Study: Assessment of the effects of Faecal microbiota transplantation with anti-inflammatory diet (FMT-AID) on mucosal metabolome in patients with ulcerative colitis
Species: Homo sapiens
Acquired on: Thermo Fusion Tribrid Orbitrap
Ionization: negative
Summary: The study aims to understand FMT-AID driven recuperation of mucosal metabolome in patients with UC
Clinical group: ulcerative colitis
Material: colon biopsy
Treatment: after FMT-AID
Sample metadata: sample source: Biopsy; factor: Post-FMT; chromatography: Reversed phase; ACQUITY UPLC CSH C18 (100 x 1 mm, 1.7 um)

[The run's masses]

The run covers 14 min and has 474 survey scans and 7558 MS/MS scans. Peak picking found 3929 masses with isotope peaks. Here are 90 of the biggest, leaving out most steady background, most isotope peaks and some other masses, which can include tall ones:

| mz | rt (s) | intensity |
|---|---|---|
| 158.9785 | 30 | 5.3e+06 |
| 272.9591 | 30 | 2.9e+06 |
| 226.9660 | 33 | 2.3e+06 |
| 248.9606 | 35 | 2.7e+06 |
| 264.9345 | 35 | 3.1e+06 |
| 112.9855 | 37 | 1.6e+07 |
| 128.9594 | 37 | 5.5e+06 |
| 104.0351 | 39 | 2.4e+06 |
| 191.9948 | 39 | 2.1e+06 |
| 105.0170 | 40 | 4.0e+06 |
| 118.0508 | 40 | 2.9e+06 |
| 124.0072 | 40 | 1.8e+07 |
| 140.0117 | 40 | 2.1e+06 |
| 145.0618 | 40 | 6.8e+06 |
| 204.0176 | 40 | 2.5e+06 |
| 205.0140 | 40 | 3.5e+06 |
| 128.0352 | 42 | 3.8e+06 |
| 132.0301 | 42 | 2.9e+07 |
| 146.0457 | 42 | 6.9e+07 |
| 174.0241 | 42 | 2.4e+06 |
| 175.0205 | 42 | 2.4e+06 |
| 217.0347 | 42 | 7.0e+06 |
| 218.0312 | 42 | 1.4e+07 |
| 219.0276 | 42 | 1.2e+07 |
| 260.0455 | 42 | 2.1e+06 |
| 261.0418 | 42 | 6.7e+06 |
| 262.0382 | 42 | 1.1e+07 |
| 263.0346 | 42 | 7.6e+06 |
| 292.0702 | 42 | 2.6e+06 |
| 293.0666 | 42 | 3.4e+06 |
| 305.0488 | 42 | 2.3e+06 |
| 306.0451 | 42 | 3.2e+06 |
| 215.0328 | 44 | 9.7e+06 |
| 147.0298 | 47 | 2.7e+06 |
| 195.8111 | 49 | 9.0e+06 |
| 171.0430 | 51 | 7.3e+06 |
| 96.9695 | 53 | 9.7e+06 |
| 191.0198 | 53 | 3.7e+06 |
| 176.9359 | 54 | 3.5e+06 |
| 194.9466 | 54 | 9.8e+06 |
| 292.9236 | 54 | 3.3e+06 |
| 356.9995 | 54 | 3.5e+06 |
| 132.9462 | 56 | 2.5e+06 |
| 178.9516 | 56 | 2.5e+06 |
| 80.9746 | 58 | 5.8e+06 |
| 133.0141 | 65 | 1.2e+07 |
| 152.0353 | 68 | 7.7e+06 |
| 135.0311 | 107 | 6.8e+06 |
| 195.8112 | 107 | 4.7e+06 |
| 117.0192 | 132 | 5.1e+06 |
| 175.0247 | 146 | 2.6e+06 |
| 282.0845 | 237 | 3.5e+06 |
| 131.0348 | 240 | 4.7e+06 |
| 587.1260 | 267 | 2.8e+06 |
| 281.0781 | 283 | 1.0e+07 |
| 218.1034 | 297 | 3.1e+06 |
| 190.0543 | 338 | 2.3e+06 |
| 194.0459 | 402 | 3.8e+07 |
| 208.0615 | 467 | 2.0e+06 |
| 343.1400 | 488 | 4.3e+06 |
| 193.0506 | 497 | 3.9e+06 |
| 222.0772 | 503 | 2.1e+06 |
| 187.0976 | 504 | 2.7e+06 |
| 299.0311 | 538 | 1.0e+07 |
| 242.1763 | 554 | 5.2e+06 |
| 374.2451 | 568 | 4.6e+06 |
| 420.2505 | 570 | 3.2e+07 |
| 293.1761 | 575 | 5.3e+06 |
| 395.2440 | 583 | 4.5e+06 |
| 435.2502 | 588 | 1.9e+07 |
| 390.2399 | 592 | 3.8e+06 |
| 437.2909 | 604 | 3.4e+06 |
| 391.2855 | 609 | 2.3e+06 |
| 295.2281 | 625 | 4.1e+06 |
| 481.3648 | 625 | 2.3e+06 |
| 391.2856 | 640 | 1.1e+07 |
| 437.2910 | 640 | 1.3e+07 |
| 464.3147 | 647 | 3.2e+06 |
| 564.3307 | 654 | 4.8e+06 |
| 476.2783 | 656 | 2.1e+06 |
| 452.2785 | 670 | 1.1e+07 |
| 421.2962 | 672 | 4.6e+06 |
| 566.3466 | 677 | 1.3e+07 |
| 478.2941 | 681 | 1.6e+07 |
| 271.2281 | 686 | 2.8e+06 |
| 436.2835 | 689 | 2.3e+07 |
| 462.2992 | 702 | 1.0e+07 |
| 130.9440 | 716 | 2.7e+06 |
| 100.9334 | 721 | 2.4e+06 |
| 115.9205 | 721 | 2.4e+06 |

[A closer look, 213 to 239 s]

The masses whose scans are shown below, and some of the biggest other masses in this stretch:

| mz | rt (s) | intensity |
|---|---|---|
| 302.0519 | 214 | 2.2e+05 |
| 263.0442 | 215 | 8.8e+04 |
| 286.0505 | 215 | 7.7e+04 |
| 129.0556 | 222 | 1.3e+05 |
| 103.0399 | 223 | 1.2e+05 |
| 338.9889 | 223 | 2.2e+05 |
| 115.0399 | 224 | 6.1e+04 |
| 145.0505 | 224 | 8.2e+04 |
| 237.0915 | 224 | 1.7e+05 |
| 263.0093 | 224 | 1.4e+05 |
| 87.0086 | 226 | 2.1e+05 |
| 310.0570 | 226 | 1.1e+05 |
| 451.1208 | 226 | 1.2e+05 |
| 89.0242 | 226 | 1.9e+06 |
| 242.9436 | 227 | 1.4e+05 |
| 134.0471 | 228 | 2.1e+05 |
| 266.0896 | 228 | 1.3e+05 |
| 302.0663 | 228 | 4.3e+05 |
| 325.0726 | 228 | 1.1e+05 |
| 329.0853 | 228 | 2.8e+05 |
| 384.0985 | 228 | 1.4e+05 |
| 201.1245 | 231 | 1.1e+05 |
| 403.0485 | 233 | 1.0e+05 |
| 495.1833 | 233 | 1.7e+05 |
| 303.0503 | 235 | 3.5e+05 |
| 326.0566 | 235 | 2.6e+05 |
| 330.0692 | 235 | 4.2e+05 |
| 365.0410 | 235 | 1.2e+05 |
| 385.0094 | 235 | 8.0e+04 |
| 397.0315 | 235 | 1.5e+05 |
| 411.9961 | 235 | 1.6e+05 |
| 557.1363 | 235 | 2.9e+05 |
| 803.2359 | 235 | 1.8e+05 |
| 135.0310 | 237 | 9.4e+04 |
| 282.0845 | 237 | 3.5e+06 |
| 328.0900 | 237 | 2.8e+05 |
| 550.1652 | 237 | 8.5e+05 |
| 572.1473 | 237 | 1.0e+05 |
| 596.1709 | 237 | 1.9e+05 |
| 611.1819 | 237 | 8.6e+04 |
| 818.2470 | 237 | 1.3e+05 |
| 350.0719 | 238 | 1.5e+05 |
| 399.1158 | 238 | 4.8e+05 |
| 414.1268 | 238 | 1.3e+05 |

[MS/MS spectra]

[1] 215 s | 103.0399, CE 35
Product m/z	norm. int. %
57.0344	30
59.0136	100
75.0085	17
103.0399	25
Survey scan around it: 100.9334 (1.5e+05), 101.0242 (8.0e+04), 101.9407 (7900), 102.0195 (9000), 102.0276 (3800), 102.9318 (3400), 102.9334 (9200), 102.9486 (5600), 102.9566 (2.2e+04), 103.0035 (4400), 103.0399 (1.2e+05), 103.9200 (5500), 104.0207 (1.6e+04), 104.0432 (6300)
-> Ion formula C4H7O3-; adduct and structure open. Estimated probability 0.99.
Assigned peaks: 57.0344: C3H5O- loss of CH2O2 | 59.0136: C2H3O2- loss of C2H4O | 75.0085: C2H3O3- loss of C2H4 | 103.0399: C4H7O3- precursor

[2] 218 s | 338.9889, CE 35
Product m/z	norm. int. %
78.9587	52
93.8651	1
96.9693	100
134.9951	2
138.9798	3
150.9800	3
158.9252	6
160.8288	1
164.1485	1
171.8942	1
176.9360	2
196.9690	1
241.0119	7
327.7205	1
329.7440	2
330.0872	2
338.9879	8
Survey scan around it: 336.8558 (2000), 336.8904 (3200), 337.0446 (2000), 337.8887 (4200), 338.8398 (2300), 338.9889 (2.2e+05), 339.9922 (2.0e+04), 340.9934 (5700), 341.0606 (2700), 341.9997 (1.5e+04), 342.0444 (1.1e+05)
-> Likely formula C6H14O12P2 ([M-H]-, ion C6H13O12P2-). Estimated probability 0.99. Class: Organooxygen compounds.
Assigned peaks: 78.9587: O3P- | 96.9693: H2O4P- | 241.0119: C6H10O8P- loss of H3PO4 | 338.9879: C6H13O12P2- precursor

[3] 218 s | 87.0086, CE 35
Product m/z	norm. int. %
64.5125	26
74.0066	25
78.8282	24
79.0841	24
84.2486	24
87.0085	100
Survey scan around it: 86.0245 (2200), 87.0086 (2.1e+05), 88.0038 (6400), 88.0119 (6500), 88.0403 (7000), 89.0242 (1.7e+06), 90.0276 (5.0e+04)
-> Ion formula C3H3O3-; adduct and structure open. Possibly formed in the source.

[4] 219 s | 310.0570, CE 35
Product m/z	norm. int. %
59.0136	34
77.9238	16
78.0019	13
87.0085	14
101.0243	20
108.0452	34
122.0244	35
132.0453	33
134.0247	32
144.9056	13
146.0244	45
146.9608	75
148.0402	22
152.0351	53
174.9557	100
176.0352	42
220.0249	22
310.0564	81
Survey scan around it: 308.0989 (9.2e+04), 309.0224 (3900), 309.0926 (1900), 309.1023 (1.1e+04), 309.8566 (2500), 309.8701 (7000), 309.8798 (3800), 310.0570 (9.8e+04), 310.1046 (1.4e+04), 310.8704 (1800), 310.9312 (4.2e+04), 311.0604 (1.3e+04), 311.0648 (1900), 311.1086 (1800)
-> Mass differences fit C6H8O6 to 134.0247.

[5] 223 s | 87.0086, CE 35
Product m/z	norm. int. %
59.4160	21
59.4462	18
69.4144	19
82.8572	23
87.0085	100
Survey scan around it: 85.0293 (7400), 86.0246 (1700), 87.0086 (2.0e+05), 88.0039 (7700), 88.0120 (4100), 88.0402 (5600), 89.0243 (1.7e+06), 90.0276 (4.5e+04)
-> Ion formula C3H3O3-; adduct and structure open. Possibly formed in the source.

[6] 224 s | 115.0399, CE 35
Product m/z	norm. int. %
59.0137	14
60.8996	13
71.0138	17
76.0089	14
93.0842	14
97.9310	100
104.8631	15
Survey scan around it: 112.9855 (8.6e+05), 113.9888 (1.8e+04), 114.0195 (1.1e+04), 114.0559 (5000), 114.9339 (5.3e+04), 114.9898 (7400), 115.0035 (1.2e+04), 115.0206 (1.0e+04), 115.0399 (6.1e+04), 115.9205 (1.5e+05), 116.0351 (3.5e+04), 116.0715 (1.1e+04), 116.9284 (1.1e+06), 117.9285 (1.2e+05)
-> Ion formula C5H7O3-; adduct and structure open. This scan alone may not settle the call. Some main peaks are unassigned, so the spectrum may be mixed. The spectrum may be mixed.

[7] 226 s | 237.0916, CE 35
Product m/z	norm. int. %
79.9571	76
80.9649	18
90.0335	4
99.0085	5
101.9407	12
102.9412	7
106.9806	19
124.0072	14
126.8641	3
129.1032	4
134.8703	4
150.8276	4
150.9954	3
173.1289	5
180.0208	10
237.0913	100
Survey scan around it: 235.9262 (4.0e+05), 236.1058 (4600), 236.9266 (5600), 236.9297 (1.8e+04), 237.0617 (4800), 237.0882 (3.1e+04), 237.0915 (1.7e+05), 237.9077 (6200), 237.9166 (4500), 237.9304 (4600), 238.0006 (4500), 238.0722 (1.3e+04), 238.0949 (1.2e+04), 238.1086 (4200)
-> Likely formula C8H18N2O4S ([M-H]-, ion C8H17N2O4S-). Estimated probability 0.96. Class: Carboxylic acids and derivatives.
Assigned peaks: 80.9649: HO3S- | 99.0085: C4H3O3- | 106.9806: C2H3O3S- | 124.0072: C2H6NO3S- | 129.1032: C6H13N2O- | 173.1289: C8H17N2O2- loss of O2S | 237.0913: C8H17N2O4S- precursor

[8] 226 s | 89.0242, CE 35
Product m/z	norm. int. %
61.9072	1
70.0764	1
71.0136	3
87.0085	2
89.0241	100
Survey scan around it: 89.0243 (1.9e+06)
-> Likely formula C3H6O3 ([M-H]-, ion C3H5O3-). Estimated probability 0.78.
Assigned peaks: 71.0136: C3H3O2- loss of H2O | 89.0241: C3H5O3- precursor
Possible structures for C3H6O3 [M-H]- (probability): Dihydroxyacetone, O=C(CO)CO: 0.30 | something else: 0.70

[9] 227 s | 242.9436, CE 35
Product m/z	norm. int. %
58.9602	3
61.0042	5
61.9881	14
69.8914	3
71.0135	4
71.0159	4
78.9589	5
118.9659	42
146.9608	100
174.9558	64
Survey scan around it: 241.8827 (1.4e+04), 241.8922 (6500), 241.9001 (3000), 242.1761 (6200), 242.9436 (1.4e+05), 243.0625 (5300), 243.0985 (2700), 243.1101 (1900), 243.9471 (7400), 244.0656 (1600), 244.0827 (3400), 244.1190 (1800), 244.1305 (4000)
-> Likely inorganic or metal-containing ion. This scan alone may not settle the call. Estimated probability 0.78.

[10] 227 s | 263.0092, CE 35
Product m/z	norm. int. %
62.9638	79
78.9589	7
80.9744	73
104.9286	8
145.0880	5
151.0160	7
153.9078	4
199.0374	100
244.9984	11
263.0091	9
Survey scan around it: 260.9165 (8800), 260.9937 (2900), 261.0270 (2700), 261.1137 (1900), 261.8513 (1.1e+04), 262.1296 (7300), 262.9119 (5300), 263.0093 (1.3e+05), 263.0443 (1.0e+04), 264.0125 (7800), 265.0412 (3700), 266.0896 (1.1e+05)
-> Ion formula probably C5H13O8P2-. Estimated probability 0.89.
Assigned peaks: 78.9589: O3P- | 80.9744: H2O3P- | 151.0160: C4H8O4P- | 244.9984: C5H11O7P2- loss of H2O | 263.0091: C5H13O8P2- precursor

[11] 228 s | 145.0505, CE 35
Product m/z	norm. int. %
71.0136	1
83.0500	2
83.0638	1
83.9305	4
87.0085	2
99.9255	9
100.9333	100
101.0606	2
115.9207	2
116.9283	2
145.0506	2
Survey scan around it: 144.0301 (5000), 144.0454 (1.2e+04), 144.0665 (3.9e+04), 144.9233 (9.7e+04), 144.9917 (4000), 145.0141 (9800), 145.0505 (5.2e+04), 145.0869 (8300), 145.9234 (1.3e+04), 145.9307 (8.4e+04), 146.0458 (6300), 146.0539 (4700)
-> Ion formula C6H9O4-; adduct and structure open. Some main peaks are unassigned, so the spectrum may be mixed. The spectrum may be mixed.

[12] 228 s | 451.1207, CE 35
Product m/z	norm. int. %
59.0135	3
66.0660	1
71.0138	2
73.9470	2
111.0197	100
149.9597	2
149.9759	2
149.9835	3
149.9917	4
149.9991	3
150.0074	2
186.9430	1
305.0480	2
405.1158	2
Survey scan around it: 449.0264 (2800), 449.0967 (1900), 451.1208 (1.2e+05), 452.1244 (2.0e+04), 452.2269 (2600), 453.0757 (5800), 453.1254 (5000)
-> Likely formula C15H22N2O11 ([M+HCOO]-, ion C16H23N2O13-). Estimated probability 0.97.
Assigned peaks: 111.0197: C4H3N2O2-

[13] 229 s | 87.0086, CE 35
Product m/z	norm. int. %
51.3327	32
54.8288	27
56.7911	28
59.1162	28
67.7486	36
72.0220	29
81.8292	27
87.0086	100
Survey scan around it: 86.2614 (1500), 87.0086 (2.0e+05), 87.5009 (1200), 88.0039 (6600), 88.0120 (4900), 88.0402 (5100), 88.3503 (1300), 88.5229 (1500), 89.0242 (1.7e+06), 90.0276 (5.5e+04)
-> Ion formula C3H3O3-; adduct and structure open. Possibly formed in the source. Some main peaks are unassigned, so the spectrum may be mixed.

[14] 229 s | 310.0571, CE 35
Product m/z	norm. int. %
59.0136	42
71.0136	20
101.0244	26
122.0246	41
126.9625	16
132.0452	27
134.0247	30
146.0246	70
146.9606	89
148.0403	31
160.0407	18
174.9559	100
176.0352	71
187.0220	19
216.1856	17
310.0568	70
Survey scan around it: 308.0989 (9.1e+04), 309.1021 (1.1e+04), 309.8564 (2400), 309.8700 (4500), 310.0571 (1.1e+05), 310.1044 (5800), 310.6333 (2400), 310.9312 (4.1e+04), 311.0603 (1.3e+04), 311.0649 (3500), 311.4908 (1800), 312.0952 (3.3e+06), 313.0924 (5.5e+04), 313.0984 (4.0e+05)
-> Mass differences fit C6H8O6 to 134.0247.

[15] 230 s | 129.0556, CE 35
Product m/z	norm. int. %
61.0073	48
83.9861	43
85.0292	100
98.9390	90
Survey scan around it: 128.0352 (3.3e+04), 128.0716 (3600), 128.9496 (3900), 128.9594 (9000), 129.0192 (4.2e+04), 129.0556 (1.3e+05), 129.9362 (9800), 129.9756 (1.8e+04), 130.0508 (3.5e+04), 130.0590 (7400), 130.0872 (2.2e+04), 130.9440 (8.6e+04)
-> Ion formula probably C6H9O3-. Estimated probability 0.54.
Assigned peaks: 85.0292: C4H5O2- loss of C2H4O
Possible structures for C6H10O3 [M-H]- (probability): 2-Oxohexanoic acid, CCCCC(=O)C(=O)O: 0.11 | something else: 0.89

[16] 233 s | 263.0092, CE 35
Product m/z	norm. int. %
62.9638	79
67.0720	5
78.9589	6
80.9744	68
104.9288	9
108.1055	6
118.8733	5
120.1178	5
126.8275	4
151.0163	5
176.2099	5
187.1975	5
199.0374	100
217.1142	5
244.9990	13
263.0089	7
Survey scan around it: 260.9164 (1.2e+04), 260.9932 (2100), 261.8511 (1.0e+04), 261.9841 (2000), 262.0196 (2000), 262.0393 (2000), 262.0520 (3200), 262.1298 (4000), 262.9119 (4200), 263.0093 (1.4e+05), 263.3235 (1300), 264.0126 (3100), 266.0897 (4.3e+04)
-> Ion formula probably C5H13O8P2-. Estimated probability 0.89.
Assigned peaks: 78.9589: O3P- | 80.9744: H2O3P- | 151.0163: C4H8O4P- | 244.9990: C5H11O7P2- loss of H2O | 263.0089: C5H13O8P2- precursor

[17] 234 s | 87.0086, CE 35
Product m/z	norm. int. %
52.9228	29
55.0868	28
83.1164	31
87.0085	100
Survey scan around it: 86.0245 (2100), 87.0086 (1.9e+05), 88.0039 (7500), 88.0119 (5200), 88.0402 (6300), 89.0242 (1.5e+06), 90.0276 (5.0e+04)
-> Ion formula probably C3H3O3-. Possibly formed in the source.

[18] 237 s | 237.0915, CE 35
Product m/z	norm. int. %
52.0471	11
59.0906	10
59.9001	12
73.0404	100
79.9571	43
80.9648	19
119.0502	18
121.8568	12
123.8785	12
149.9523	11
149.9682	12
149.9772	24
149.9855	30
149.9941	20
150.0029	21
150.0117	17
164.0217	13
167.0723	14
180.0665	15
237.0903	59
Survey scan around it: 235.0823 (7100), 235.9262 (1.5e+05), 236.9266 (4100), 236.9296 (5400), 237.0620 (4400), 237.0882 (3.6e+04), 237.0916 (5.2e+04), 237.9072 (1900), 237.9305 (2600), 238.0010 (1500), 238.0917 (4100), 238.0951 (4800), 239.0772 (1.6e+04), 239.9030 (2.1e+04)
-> Ion formula probably C8H17N2O4S-. Estimated probability 0.76.
Assigned peaks: 73.0404: C2H5N2O- | 80.9648: HO3S- | 119.0502: C8H7O- | 149.9855: C3H4NO4S- loss of C5H13N | 237.0903: C8H17N2O4S- precursor
Possible structures for C8H18N2O4S [M-H]- (probability): Valiltramiprosate, CC(C)C(N)C(=O)NCCCS(=O)(=O)O: 0.28 | 4-(2-Hydroxyethyl)-1-piperazineethanesulfonic acid, O=S(=O)(O)CCN1CCN(CCO)CC1: 0.08 | CC(C)CNCC(=O)NCCS(=O)(=O)O (in silico): 0.03 | something else: 0.61

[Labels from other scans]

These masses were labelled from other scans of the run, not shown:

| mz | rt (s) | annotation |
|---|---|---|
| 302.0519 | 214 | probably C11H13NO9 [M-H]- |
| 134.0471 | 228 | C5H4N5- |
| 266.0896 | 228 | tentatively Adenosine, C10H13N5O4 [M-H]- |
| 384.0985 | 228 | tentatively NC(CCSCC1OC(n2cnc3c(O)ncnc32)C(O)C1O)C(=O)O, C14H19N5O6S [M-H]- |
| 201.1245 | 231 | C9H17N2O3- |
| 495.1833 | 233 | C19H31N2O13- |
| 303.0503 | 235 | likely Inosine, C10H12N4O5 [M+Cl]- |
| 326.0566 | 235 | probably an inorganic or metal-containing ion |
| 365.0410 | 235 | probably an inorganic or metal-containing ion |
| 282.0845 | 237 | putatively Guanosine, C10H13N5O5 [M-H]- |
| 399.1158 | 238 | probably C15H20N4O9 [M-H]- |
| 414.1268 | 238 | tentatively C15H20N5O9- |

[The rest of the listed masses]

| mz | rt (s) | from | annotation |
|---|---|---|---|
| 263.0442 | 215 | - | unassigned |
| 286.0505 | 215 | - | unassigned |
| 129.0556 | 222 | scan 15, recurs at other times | tentatively C6H9O3- (perhaps background, or a peak's tail) |
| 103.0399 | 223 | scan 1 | C4H7O3- |
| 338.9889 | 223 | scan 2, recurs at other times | probably C6H14O12P2 [M-H]- (perhaps background, or a peak's tail) |
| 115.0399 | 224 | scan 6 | probably C5H7O3- (the spectrum may be mixed) |
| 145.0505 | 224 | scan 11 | probably C6H9O4- (the spectrum may be mixed) |
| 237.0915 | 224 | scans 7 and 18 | probably C8H18N2O4S [M-H]- |
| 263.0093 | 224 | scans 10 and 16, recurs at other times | tentatively C5H13O8P2- (perhaps background, or a peak's tail) |
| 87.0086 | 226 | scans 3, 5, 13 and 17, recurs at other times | probably C3H3O3- (perhaps background, or a peak's tail) |
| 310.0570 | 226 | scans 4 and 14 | unassigned |
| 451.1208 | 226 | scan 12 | probably C15H22N2O11 [M+HCOO]- |
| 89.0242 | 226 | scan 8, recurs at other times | probably C3H6O3 [M-H]- (perhaps background, or a peak's tail) |
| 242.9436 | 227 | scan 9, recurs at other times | probably an inorganic or metal-containing ion (perhaps background, or a peak's tail) |
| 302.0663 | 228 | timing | probably [M+Cl]- of the molecule that gives 266.0896 (tentatively Adenosine) |
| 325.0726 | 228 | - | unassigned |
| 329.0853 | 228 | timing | probably [M+NO3]- of the molecule that gives 266.0896 (tentatively Adenosine) |
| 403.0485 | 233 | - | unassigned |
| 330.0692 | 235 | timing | probably [M+NO3]- of the molecule that gives 303.0503 (likely Inosine) |
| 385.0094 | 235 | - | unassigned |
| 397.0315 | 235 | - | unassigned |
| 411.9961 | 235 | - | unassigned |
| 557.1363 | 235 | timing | probably [2M+Na-2H]- of the molecule that gives 303.0503 (likely Inosine) |
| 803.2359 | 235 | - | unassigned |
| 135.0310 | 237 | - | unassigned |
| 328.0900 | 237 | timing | probably [M+HCOO]- of the molecule that gives 282.0845 (putatively Guanosine) |
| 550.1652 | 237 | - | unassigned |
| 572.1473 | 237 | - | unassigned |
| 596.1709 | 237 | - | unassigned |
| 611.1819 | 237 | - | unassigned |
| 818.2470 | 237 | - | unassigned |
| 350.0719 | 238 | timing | probably [M-H+HCOONa]- of the molecule that gives 282.0845 (putatively Guanosine) |

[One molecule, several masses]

- At 228 s, 3 masses probably come from one molecule, tentatively Adenosine (C10H13N5O4): 266.0896 [M-H]-, 302.0663 [M+Cl]- and 329.0853 [M+NO3]-.
- At 235 s, 3 masses probably come from one molecule, likely Inosine (C10H12N4O5): 303.0503 [M+Cl]-, 330.0692 [M+NO3]- and 557.1363 [2M+Na-2H]-.
- At 237 s, 3 masses probably come from one molecule, putatively Guanosine (C10H13N5O5): 282.0845 [M-H]-, 328.0900 [M+HCOO]- and 350.0719 [M-H+HCOONa]-.